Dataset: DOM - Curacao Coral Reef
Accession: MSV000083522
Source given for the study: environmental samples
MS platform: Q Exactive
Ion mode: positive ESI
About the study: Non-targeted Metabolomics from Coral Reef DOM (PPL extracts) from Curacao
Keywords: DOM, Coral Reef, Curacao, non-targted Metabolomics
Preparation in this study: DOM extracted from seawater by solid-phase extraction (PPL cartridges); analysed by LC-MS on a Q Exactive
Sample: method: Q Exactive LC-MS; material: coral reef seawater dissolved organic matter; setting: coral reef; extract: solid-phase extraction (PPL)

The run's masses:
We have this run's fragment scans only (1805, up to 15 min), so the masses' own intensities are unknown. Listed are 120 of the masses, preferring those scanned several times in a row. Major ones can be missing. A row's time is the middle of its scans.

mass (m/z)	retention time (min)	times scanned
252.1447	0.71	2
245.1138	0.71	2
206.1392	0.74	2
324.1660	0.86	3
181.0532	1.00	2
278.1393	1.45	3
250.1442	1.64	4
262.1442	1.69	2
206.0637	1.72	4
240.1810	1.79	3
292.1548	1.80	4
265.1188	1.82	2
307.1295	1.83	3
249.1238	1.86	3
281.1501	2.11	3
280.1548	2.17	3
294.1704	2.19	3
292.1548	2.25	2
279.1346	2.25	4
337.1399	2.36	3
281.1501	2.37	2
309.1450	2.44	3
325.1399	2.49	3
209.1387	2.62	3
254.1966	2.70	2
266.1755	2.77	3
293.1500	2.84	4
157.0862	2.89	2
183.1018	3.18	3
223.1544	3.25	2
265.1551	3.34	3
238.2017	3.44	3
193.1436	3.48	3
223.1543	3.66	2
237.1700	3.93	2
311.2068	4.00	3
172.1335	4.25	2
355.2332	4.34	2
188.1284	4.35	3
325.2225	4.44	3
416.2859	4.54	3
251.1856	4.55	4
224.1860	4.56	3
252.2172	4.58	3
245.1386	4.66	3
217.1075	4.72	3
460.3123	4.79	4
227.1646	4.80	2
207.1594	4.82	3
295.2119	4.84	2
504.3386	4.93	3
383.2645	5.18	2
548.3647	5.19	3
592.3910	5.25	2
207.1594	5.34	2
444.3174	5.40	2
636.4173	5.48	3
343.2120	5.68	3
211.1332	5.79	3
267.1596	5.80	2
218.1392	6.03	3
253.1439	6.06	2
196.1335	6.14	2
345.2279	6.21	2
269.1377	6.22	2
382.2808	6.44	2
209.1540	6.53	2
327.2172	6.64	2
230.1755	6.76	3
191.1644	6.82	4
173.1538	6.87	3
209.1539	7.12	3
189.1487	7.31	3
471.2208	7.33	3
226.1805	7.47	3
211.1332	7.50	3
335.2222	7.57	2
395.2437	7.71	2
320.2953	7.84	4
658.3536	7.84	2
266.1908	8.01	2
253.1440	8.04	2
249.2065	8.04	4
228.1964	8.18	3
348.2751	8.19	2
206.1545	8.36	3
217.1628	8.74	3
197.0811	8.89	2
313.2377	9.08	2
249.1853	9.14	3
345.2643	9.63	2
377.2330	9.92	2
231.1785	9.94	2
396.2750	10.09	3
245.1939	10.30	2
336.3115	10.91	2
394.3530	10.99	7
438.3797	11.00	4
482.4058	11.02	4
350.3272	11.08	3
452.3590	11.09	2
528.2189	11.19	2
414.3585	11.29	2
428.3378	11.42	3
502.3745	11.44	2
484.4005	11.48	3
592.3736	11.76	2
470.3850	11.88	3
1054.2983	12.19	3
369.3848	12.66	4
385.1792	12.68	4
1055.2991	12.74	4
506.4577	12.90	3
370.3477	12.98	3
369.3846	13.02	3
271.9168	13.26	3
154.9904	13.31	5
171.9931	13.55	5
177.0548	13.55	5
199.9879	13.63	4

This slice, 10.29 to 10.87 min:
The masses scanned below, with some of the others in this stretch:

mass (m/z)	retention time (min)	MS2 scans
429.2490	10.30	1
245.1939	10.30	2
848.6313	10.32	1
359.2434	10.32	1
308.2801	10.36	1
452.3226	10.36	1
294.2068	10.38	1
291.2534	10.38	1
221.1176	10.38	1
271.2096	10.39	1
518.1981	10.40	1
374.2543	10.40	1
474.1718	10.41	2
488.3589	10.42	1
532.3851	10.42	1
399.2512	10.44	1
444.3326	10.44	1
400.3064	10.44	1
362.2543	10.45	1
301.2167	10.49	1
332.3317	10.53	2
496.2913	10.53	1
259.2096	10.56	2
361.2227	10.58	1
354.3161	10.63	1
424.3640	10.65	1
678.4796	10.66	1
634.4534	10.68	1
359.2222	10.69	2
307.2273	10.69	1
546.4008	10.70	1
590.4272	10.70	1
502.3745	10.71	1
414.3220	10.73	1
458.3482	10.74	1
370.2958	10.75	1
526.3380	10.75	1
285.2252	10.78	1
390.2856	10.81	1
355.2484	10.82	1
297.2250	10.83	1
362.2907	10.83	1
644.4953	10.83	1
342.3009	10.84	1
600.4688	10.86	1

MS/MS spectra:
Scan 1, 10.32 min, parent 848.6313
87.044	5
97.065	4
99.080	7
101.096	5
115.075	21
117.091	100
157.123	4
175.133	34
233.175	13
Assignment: [M+NH4]+ of C42H86O15, probably CC(O)COC(C)COC(C)COC(C)COC(C)COC(C)COC(C)COC(C)COC(C)COC(C)COC(C)COC(C)COC(C)COC(C)CO. (p = 0.78). Class: Organooxygen compounds.
Structure candidates for C42H86O15 [M+NH4]+, most likely first: CC(O)COC(C)COC(C)COC(C)COC(C)COC(C)COC(C)COC(C)COC(C)COC(C)COC(C)COC(C)COC(C)COC(C)CO 78%; none of these 22%
Peak assignments: 87.044 C4H7O2+; 97.065 C6H9O+; 99.080 C6H11O+; 101.096 C6H13O+; 115.075 C6H11O2+; 117.091 C6H13O2+; 175.133 C9H19O3+; 233.175 C12H25O4+

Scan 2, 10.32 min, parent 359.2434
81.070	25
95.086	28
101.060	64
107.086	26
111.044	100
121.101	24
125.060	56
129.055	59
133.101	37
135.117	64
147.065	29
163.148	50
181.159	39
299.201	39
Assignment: Likely formula C19H34O6 ([M+H]+, ion C19H35O6+). (p = 0.94).
Peak assignments: 81.070 C6H9+; 95.086 C7H11+; 101.060 C5H9O2+; 107.086 C8H11+; 111.044 C6H7O2+; 121.101 C9H13+; 125.060 C7H9O2+; 129.055 C6H9O3+; 133.101 C10H13+; 135.117 C10H15+; 147.065 C6H11O4+; 163.148 C12H19+; 181.159 C12H21O+

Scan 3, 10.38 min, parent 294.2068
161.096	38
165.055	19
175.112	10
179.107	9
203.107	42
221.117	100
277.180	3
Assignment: Composition C17H28NO3+; not identified further. (p = 1.00).
Peak assignments: 161.096 C11H13O+; 165.055 C9H9O3+; 175.112 C12H15O+; 179.107 C11H15O2+; 221.117 C13H17O3+

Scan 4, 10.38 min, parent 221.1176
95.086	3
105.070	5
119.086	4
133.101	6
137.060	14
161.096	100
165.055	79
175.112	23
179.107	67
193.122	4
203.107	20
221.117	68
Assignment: Composition C13H17O3+; not identified further. (p = 1.00).
Peak assignments: 105.070 C8H9+; 133.101 C10H13+; 137.060 C8H9O2+; 161.096 C11H13O+; 165.055 C9H9O3+; 175.112 C12H15O+; 179.107 C11H15O2+; 193.122 C12H17O2+; 203.107 C13H15O2+; 221.117 C13H17O3+ (precursor)

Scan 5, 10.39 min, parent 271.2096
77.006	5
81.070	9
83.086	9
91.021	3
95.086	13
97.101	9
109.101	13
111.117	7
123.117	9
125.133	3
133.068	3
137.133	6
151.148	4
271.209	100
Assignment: Likely formula C16H30OS ([M+H]+, ion C16H31OS+). (p = 0.87).
Peak assignments: 77.006 C2H5OS+; 81.070 C6H9+; 83.086 C6H11+; 91.021 C3H7OS+; 95.086 C7H11+; 97.101 C7H13+; 109.101 C8H13+; 111.117 C8H15+; 123.117 C9H15+; 125.133 C9H17+; 133.068 C6H13OS+; 137.133 C10H17+; 151.148 C11H19+; 271.209 C16H31OS+ (precursor)

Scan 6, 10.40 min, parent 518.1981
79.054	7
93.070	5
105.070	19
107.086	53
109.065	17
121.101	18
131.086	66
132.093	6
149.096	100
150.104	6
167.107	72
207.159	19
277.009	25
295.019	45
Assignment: Ranked ion formulas (unconfirmed): C21H32N3O12+ 0.12. Fragments with one fitting formula: 167.107 C10H15O2+, 149.096 C10H13O+, 131.086 C10H11+, 121.101 C9H13+, 109.065 C7H9O+, 107.086 C8H11+, 105.070 C8H9+, 93.070 C7H9+, 79.054 C6H7+.

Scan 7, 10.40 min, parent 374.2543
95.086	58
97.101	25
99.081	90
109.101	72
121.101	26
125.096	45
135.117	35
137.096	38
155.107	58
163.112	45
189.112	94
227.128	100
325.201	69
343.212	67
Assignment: Likely formula C19H32O6 ([M+NH4]+, ion C19H36NO6+). (p = 0.87).
Peak assignments: 95.086 C7H11+; 97.101 C7H13+; 99.081 C6H11O+; 109.101 C8H13+; 121.101 C9H13+; 125.096 C8H13O+; 135.117 C10H15+; 137.096 C9H13O+; 155.107 C9H15O2+; 163.112 C11H15O+; 189.112 C9H17O4+; 227.128 C12H19O4+; 325.201 C18H29O5+; 343.212 C18H31O6+

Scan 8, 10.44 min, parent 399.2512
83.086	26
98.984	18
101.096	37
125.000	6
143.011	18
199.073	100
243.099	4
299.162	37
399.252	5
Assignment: C18H39O7P, seen as [M+H]+. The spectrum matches Tri(butoxyethyl)phosphate, CCCCOCCOP(=O)(OCCOCCCC)OCCOCCCC (MSI level 2).
Peak assignments: 83.086 C6H11+; 98.984 H4O4P+; 101.096 C6H13O+ (*CCOCCCC); 125.000 C2H6O4P+; 143.011 C2H8O5P+; 199.073 C6H16O5P+; 243.099 C8H20O6P+; 299.162 C12H28O6P+ (*OP(=O)(OCCOCCCC)OCCOCCCC); 399.252 C18H40O7P+ (precursor)

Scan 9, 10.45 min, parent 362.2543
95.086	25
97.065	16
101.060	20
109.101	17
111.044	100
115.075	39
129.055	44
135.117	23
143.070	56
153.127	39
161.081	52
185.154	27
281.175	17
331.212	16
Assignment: Composition C18H36NO6+; not identified further. (p = 1.00).
Peak assignments: 95.086 C7H11+; 97.065 C6H9O+; 101.060 C5H9O2+; 109.101 C8H13+; 111.044 C6H7O2+; 115.075 C6H11O2+; 129.055 C6H9O3+; 135.117 C10H15+; 143.070 C7H11O3+; 153.127 C10H17O+; 161.081 C7H13O4+; 185.154 C11H21O2+; 281.175 C16H25O4+; 331.212 C17H31O6+

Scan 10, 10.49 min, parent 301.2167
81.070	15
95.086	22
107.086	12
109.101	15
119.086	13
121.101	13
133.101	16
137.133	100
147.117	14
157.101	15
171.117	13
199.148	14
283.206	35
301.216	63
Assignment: Composition C20H29O2+; not identified further. (p = 0.99).
Peak assignments: 81.070 C6H9+; 95.086 C7H11+; 107.086 C8H11+; 109.101 C8H13+; 119.086 C9H11+; 121.101 C9H13+; 133.101 C10H13+; 137.133 C10H17+; 147.117 C11H15+; 157.101 C12H13+; 171.117 C13H15+; 199.148 C15H19+; 283.206 C20H27O+; 301.216 C20H29O2+ (precursor)

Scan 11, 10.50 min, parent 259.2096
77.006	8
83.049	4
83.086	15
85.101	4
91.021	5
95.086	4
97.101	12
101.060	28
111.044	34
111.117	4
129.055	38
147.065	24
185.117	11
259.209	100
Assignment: Composition C15H31OS+; not identified further. A better scan would help confirm this. Much of the strong signal is not assigned to this ion.

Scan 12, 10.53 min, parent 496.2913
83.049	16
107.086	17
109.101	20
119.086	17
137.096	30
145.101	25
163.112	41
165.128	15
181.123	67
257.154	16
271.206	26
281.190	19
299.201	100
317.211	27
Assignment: Likely formula C26H38O8 ([M+NH4]+, ion C26H42NO8+). (p = 0.99).
Peak assignments: 83.049 C5H7O+; 107.086 C8H11+; 109.101 C8H13+; 119.086 C9H11+; 137.096 C9H13O+; 145.101 C11H13+; 163.112 C11H15O+; 165.128 C11H17O+; 181.123 C11H17O2+; 257.154 C17H21O2+; 271.206 C19H27O+; 299.201 C20H27O2+; 317.211 C20H29O3+

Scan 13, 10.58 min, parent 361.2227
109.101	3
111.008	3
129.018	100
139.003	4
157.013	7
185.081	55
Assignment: Putatively Tributyl citrate (C18H32O7, [M+H]+): CCCCOC(=O)CC(O)(CC(=O)OCCCC)C(=O)OCCCC.
Peak assignments: 111.008 C5H3O3+; 129.018 C5H5O4+; 157.013 C6H5O5+; 185.081 C9H13O4+

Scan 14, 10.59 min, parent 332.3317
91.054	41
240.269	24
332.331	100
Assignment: [M]+ of C23H42N: Benzyl-dimethyl-tetradecylammonium, CCCCCCCCCCCCCC[N+](C)(C)Cc1ccccc1, or an isomer much like it. (p = 0.98).
Structure candidates for C23H42N [M]+, most likely first: Benzyl-dimethyl-tetradecylammonium, CCCCCCCCCCCCCC[N+](C)(C)Cc1ccccc1 49%; none of these 51%
Peak assignments: 91.054 C7H7+; 240.269 C16H34N+; 332.331 C23H42N+ (precursor)

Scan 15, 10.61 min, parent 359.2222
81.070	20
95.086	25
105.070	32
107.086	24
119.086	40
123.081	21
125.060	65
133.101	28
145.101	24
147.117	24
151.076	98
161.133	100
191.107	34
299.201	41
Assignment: Composition C22H31O4+; not identified further. (p = 1.00).
Peak assignments: 81.070 C6H9+; 95.086 C7H11+; 105.070 C8H9+; 107.086 C8H11+; 119.086 C9H11+; 123.081 C8H11O+; 125.060 C7H9O2+; 133.101 C10H13+; 145.101 C11H13+; 147.117 C11H15+; 151.076 C9H11O2+; 161.133 C12H17+; 191.107 C12H15O2+; 299.201 C20H27O2+

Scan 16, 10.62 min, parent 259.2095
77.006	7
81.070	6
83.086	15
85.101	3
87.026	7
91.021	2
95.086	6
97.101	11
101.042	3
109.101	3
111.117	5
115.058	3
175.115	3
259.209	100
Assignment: Likely formula C15H30OS ([M+H]+, ion C15H31OS+). (p = 0.92).
Peak assignments: 77.006 C2H5OS+; 81.070 C6H9+; 83.086 C6H11+; 85.101 C6H13+; 87.026 C4H7S+; 91.021 C3H7OS+; 95.086 C7H11+; 97.101 C7H13+; 101.042 C5H9S+; 109.101 C8H13+; 111.117 C8H15+; 115.058 C6H11S+; 175.115 C9H19OS+; 259.209 C15H31OS+ (precursor)

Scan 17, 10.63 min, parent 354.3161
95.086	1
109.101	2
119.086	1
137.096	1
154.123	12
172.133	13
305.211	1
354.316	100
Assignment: Fragments with one fitting formula: 154.123 C9H16NO+, 137.096 C9H13O+, 109.101 C8H13+, 95.086 C7H11+.

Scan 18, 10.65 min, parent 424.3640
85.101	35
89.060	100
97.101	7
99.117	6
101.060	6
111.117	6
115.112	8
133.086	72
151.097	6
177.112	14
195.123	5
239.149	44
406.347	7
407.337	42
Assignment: Likely Laureth-5, CCCCCCCCCCCCOCCOCCOCCOCCOCCO or a close isomer (C22H46O6, [M+NH4]+). (p = 0.80). Class: Organooxygen compounds.
Peak assignments: 85.101 C6H13+; 97.101 C7H13+; 99.117 C7H15+; 101.060 C5H9O2+; 111.117 C8H15+; 115.112 C7H15O+; 151.097 C6H15O4+; 195.123 C8H19O5+; 239.149 C10H23O6+; 407.337 C22H47O6+

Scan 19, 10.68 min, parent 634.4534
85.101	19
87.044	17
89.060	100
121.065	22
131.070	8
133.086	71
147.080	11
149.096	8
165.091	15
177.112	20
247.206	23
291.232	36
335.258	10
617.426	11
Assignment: Nonoxynol-9, C33H60O10, [M+NH4]+, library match (level 2). SMILES CCCCCCCCCc1ccc(OCCOCCOCCOCCOCCOCCOCCOCCOCCO)cc1.
Peak assignments: 85.101 C6H13+ (*CCCCCC); 87.044 C4H7O2+; 89.060 C4H9O2+ (*CCOCCO); 121.065 C8H9O+; 131.070 C6H11O3+; 133.086 C6H13O3+ (*CCOCCOCCO); 147.080 C10H11O+; 149.096 C10H13O+; 165.091 C10H13O2+; 177.112 C8H17O4+ (*CCOCCOCCOCCO); 247.206 C17H27O+ (*CCOc1ccc(CCCCCCCCC)cc1); 291.232 C19H31O2+ (*CCOCCOc1ccc(CCCCCCCCC)cc1); 335.258 C21H35O3+ (*CCOCCOCCOc1ccc(CCCCCCCCC)cc1); 617.426 C33H61O10+

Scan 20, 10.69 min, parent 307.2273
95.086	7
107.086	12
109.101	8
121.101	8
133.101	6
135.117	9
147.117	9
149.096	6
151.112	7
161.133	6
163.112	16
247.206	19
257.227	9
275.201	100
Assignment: Likely formula C19H30O3 ([M+H]+, ion C19H31O3+). (p = 0.92).
Peak assignments: 95.086 C7H11+; 107.086 C8H11+; 109.101 C8H13+; 121.101 C9H13+; 133.101 C10H13+; 135.117 C10H15+; 147.117 C11H15+; 149.096 C10H13O+; 151.112 C10H15O+; 161.133 C12H17+; 163.112 C11H15O+; 247.206 C17H27O+; 275.201 C18H27O2+

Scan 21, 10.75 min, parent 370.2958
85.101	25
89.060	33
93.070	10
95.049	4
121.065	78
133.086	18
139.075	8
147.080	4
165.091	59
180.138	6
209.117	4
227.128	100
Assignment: Likely formula C21H36O4 ([M+NH4]+, ion C21H40NO4+). (p = 0.99). Class: Phenol ethers.
Structure candidates for C21H36O4 [M+NH4]+, most likely first: CCCCCCC(C)(C)c1ccc(OCCOCCOCCO)cc1 29%; none of these 71%
Peak assignments: 85.101 C6H13+; 93.070 C7H9+; 95.049 C6H7O+; 121.065 C8H9O+; 139.075 C8H11O2+; 147.080 C10H11O+; 165.091 C10H13O2+; 180.138 C11H18NO+; 227.128 C12H19O4+

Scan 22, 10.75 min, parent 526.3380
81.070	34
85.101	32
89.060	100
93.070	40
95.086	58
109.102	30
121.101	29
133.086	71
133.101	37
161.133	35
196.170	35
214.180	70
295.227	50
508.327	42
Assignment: Tentative composition C28H48NO8+. (p = 0.87).
Peak assignments: 81.070 C6H9+; 85.101 C6H13+; 93.070 C7H9+; 95.086 C7H11+; 109.102 C8H13+; 121.101 C9H13+; 133.101 C10H13+; 161.133 C12H17+; 196.170 C12H22NO+; 214.180 C12H24NO2+; 295.227 C18H31O3+; 508.327 C28H46NO7+

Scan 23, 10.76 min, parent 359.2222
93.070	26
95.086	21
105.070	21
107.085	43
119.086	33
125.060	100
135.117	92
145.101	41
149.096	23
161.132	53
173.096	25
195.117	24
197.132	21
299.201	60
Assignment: Composition C22H31O4+; not identified further. (p = 1.00).
Peak assignments: 93.070 C7H9+; 95.086 C7H11+; 105.070 C8H9+; 107.085 C8H11+; 119.086 C9H11+; 125.060 C7H9O2+; 135.117 C10H15+; 145.101 C11H13+; 149.096 C10H13O+; 161.132 C12H17+; 173.096 C12H13O+; 195.117 C15H15+; 197.132 C15H17+; 299.201 C20H27O2+

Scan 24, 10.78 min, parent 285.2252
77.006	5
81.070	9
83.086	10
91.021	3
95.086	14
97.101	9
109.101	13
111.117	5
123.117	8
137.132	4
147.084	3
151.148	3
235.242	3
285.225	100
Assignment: Likely formula C17H32OS ([M+H]+, ion C17H33OS+). (p = 0.91).
Peak assignments: 77.006 C2H5OS+; 81.070 C6H9+; 83.086 C6H11+; 91.021 C3H7OS+; 95.086 C7H11+; 97.101 C7H13+; 109.101 C8H13+; 111.117 C8H15+; 123.117 C9H15+; 137.132 C10H17+; 147.084 C7H15OS+; 151.148 C11H19+; 235.242 C17H31+; 285.225 C17H33OS+ (precursor)

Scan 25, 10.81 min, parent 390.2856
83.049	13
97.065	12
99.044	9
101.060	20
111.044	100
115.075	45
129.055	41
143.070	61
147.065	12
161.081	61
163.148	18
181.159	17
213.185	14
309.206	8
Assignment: Likely formula C20H36O6 ([M+NH4]+, ion C20H40NO6+). (p = 1.00).
Peak assignments: 83.049 C5H7O+; 97.065 C6H9O+; 99.044 C5H7O2+; 101.060 C5H9O2+; 111.044 C6H7O2+; 115.075 C6H11O2+; 129.055 C6H9O3+; 143.070 C7H11O3+; 147.065 C6H11O4+; 161.081 C7H13O4+; 163.148 C12H19+; 181.159 C12H21O+; 213.185 C13H25O2+; 309.206 C18H29O4+

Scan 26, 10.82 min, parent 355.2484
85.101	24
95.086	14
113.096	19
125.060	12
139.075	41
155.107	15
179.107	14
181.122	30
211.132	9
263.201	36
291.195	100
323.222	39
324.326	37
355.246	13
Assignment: Likely formula C20H34O5 ([M+H]+, ion C20H35O5+). (p = 0.92).
Peak assignments: 85.101 C6H13+; 95.086 C7H11+; 113.096 C7H13O+; 125.060 C7H9O2+; 139.075 C8H11O2+; 155.107 C9H15O2+; 179.107 C11H15O2+; 181.122 C11H17O2+; 211.132 C12H19O3+; 263.201 C17H27O2+; 291.195 C18H27O3+; 323.222 C19H31O4+; 355.246 C20H35O5+ (precursor)

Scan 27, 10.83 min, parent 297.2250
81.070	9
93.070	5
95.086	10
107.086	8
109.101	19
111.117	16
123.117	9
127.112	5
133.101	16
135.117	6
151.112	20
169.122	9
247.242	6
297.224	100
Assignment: Tentative composition C18H33OS+. (p = 0.64).
Peak assignments: 81.070 C6H9+; 93.070 C7H9+; 95.086 C7H11+; 107.086 C8H11+; 109.101 C8H13+; 111.117 C8H15+; 123.117 C9H15+; 127.112 C8H15O+; 133.101 C10H13+; 135.117 C10H15+; 151.112 C10H15O+; 247.242 C18H31+; 297.224 C18H33OS+ (precursor)

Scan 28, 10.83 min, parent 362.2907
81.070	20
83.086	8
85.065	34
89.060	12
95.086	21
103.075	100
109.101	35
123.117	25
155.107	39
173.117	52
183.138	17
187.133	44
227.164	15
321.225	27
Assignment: Likely formula C19H36O5 ([M+NH4]+, ion C19H40NO5+). (p = 0.82).
Peak assignments: 81.070 C6H9+; 83.086 C6H11+; 85.065 C5H9O+; 95.086 C7H11+; 103.075 C5H11O2+; 109.101 C8H13+; 123.117 C9H15+; 155.107 C9H15O2+; 173.117 C9H17O3+; 183.138 C11H19O2+; 187.133 C10H19O3+

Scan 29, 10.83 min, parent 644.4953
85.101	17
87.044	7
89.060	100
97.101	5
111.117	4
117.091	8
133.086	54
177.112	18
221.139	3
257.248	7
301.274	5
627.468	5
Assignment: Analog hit: Polidocanol | CCCCCCCCCCCCOCCOCCOCCOCCOCCOCCOCCOCCOCCO | [M+NH4]+ | delta +44.0262 | +C2H4O. That gives C32H66O11 ([M+NH4]+). Treat the relationship as a lead only.
Peak assignments: 85.101 C6H13+; 87.044 C4H7O2+; 89.060 C4H9O2+; 97.101 C7H13+; 111.117 C8H15+; 117.091 C6H13O2+; 133.086 C6H13O3+; 177.112 C8H17O4+; 221.139 C10H21O5+; 257.248 C16H33O2+; 301.274 C18H37O3+; 627.468 C32H67O11+

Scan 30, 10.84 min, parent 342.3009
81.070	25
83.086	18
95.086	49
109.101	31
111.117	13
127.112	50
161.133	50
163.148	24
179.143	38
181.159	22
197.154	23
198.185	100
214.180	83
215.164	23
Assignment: Composition C20H40NO3+; not identified further. (p = 0.91).
Peak assignments: 81.070 C6H9+; 83.086 C6H11+; 95.086 C7H11+; 109.101 C8H13+; 111.117 C8H15+; 127.112 C8H15O+; 161.133 C12H17+; 163.148 C12H19+; 179.143 C12H19O+; 181.159 C12H21O+; 197.154 C12H21O2+; 198.185 C12H24NO+; 214.180 C12H24NO2+; 215.164 C12H23O3+

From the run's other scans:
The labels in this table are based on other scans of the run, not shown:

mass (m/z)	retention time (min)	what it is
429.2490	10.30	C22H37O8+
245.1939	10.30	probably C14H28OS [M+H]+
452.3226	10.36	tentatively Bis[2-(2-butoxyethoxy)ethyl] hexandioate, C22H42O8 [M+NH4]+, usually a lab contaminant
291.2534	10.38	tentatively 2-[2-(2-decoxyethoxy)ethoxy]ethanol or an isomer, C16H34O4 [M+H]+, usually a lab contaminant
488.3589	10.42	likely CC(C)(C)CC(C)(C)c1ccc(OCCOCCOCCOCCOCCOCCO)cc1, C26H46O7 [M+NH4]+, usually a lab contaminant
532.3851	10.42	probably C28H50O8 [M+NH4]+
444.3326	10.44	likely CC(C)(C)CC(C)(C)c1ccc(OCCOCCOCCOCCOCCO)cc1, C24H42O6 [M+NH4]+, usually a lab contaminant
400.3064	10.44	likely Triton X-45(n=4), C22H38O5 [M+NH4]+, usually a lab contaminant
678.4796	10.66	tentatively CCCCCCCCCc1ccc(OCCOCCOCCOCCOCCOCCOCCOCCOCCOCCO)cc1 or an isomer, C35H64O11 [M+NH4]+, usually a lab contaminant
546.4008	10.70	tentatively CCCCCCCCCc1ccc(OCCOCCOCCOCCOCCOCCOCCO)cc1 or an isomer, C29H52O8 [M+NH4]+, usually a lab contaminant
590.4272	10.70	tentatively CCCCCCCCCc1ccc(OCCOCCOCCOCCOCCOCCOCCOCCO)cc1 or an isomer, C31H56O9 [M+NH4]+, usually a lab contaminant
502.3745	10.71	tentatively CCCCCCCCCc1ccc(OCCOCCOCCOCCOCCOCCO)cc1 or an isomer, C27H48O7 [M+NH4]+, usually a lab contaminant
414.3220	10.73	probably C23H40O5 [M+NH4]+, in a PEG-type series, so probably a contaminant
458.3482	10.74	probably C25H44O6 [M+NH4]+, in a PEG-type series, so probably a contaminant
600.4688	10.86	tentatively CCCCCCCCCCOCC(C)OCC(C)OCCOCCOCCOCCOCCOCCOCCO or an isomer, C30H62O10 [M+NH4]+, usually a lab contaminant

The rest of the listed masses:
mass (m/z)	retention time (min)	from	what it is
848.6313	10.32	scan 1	likely CC(O)COC(C)COC(C)COC(C)COC(C)COC(C)COC(C)COC(C)COC(C)COC(C)COC(C)COC(C)COC(C)COC(C)CO, C42H86O15 [M+NH4]+, usually a lab contaminant
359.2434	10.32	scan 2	probably C19H34O6 [M+H]+
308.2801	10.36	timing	probably [M+NH4]+ of the molecule that gives 291.2534 (tentatively 2-[2-(2-decoxyethoxy)ethoxy]ethanol or an isomer), usually a lab contaminant
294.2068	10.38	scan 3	C17H28NO3+
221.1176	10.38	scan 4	C13H17O3+
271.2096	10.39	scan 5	probably C16H30OS [M+H]+
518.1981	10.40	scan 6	not assigned
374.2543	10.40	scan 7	probably C19H32O6 [M+NH4]+
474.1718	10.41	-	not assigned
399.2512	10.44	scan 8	putatively Tri(butoxyethyl)phosphate, C18H39O7P [M+H]+, usually a lab contaminant
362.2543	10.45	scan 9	C18H36NO6+
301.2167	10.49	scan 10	C20H29O2+
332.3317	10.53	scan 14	Benzyl-dimethyl-tetradecylammonium or an isomer, C23H42N [M]+, usually a lab contaminant
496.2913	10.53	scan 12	probably C26H38O8 [M+NH4]+
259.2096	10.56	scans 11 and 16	probably C15H30OS [M+H]+
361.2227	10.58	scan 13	putatively Tributyl citrate, C18H32O7 [M+H]+, usually a lab contaminant
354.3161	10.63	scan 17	not assigned
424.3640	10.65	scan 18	likely Laureth-5 or an isomer, C22H46O6 [M+NH4]+, usually a lab contaminant
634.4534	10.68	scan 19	putatively Nonoxynol-9, C33H60O10 [M+NH4]+, usually a lab contaminant
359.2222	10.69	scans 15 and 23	C22H31O4+
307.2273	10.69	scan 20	probably C19H30O3 [M+H]+
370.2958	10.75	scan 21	probably C21H36O4 [M+NH4]+, in a PEG-type series, so probably a contaminant
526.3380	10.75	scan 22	tentatively C28H48NO8+
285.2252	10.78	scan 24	probably C17H32OS [M+H]+
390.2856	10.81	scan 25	probably C20H36O6 [M+NH4]+
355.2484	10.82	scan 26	probably C20H34O5 [M+H]+
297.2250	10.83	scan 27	tentatively C18H33OS+
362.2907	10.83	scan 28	probably C19H36O5 [M+NH4]+
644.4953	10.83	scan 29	probably C32H66O11 [M+NH4]+, in a PEG-type series, so probably a contaminant
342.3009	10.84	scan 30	C20H40NO3+

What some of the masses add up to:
- At 10.38 min, 2 masses probably come from one molecule, tentatively 2-[2-(2-decoxyethoxy)ethoxy]ethanol or an isomer (C16H34O4), usually a lab contaminant: 291.2534 [M+H]+ and 308.2801 [M+NH4]+.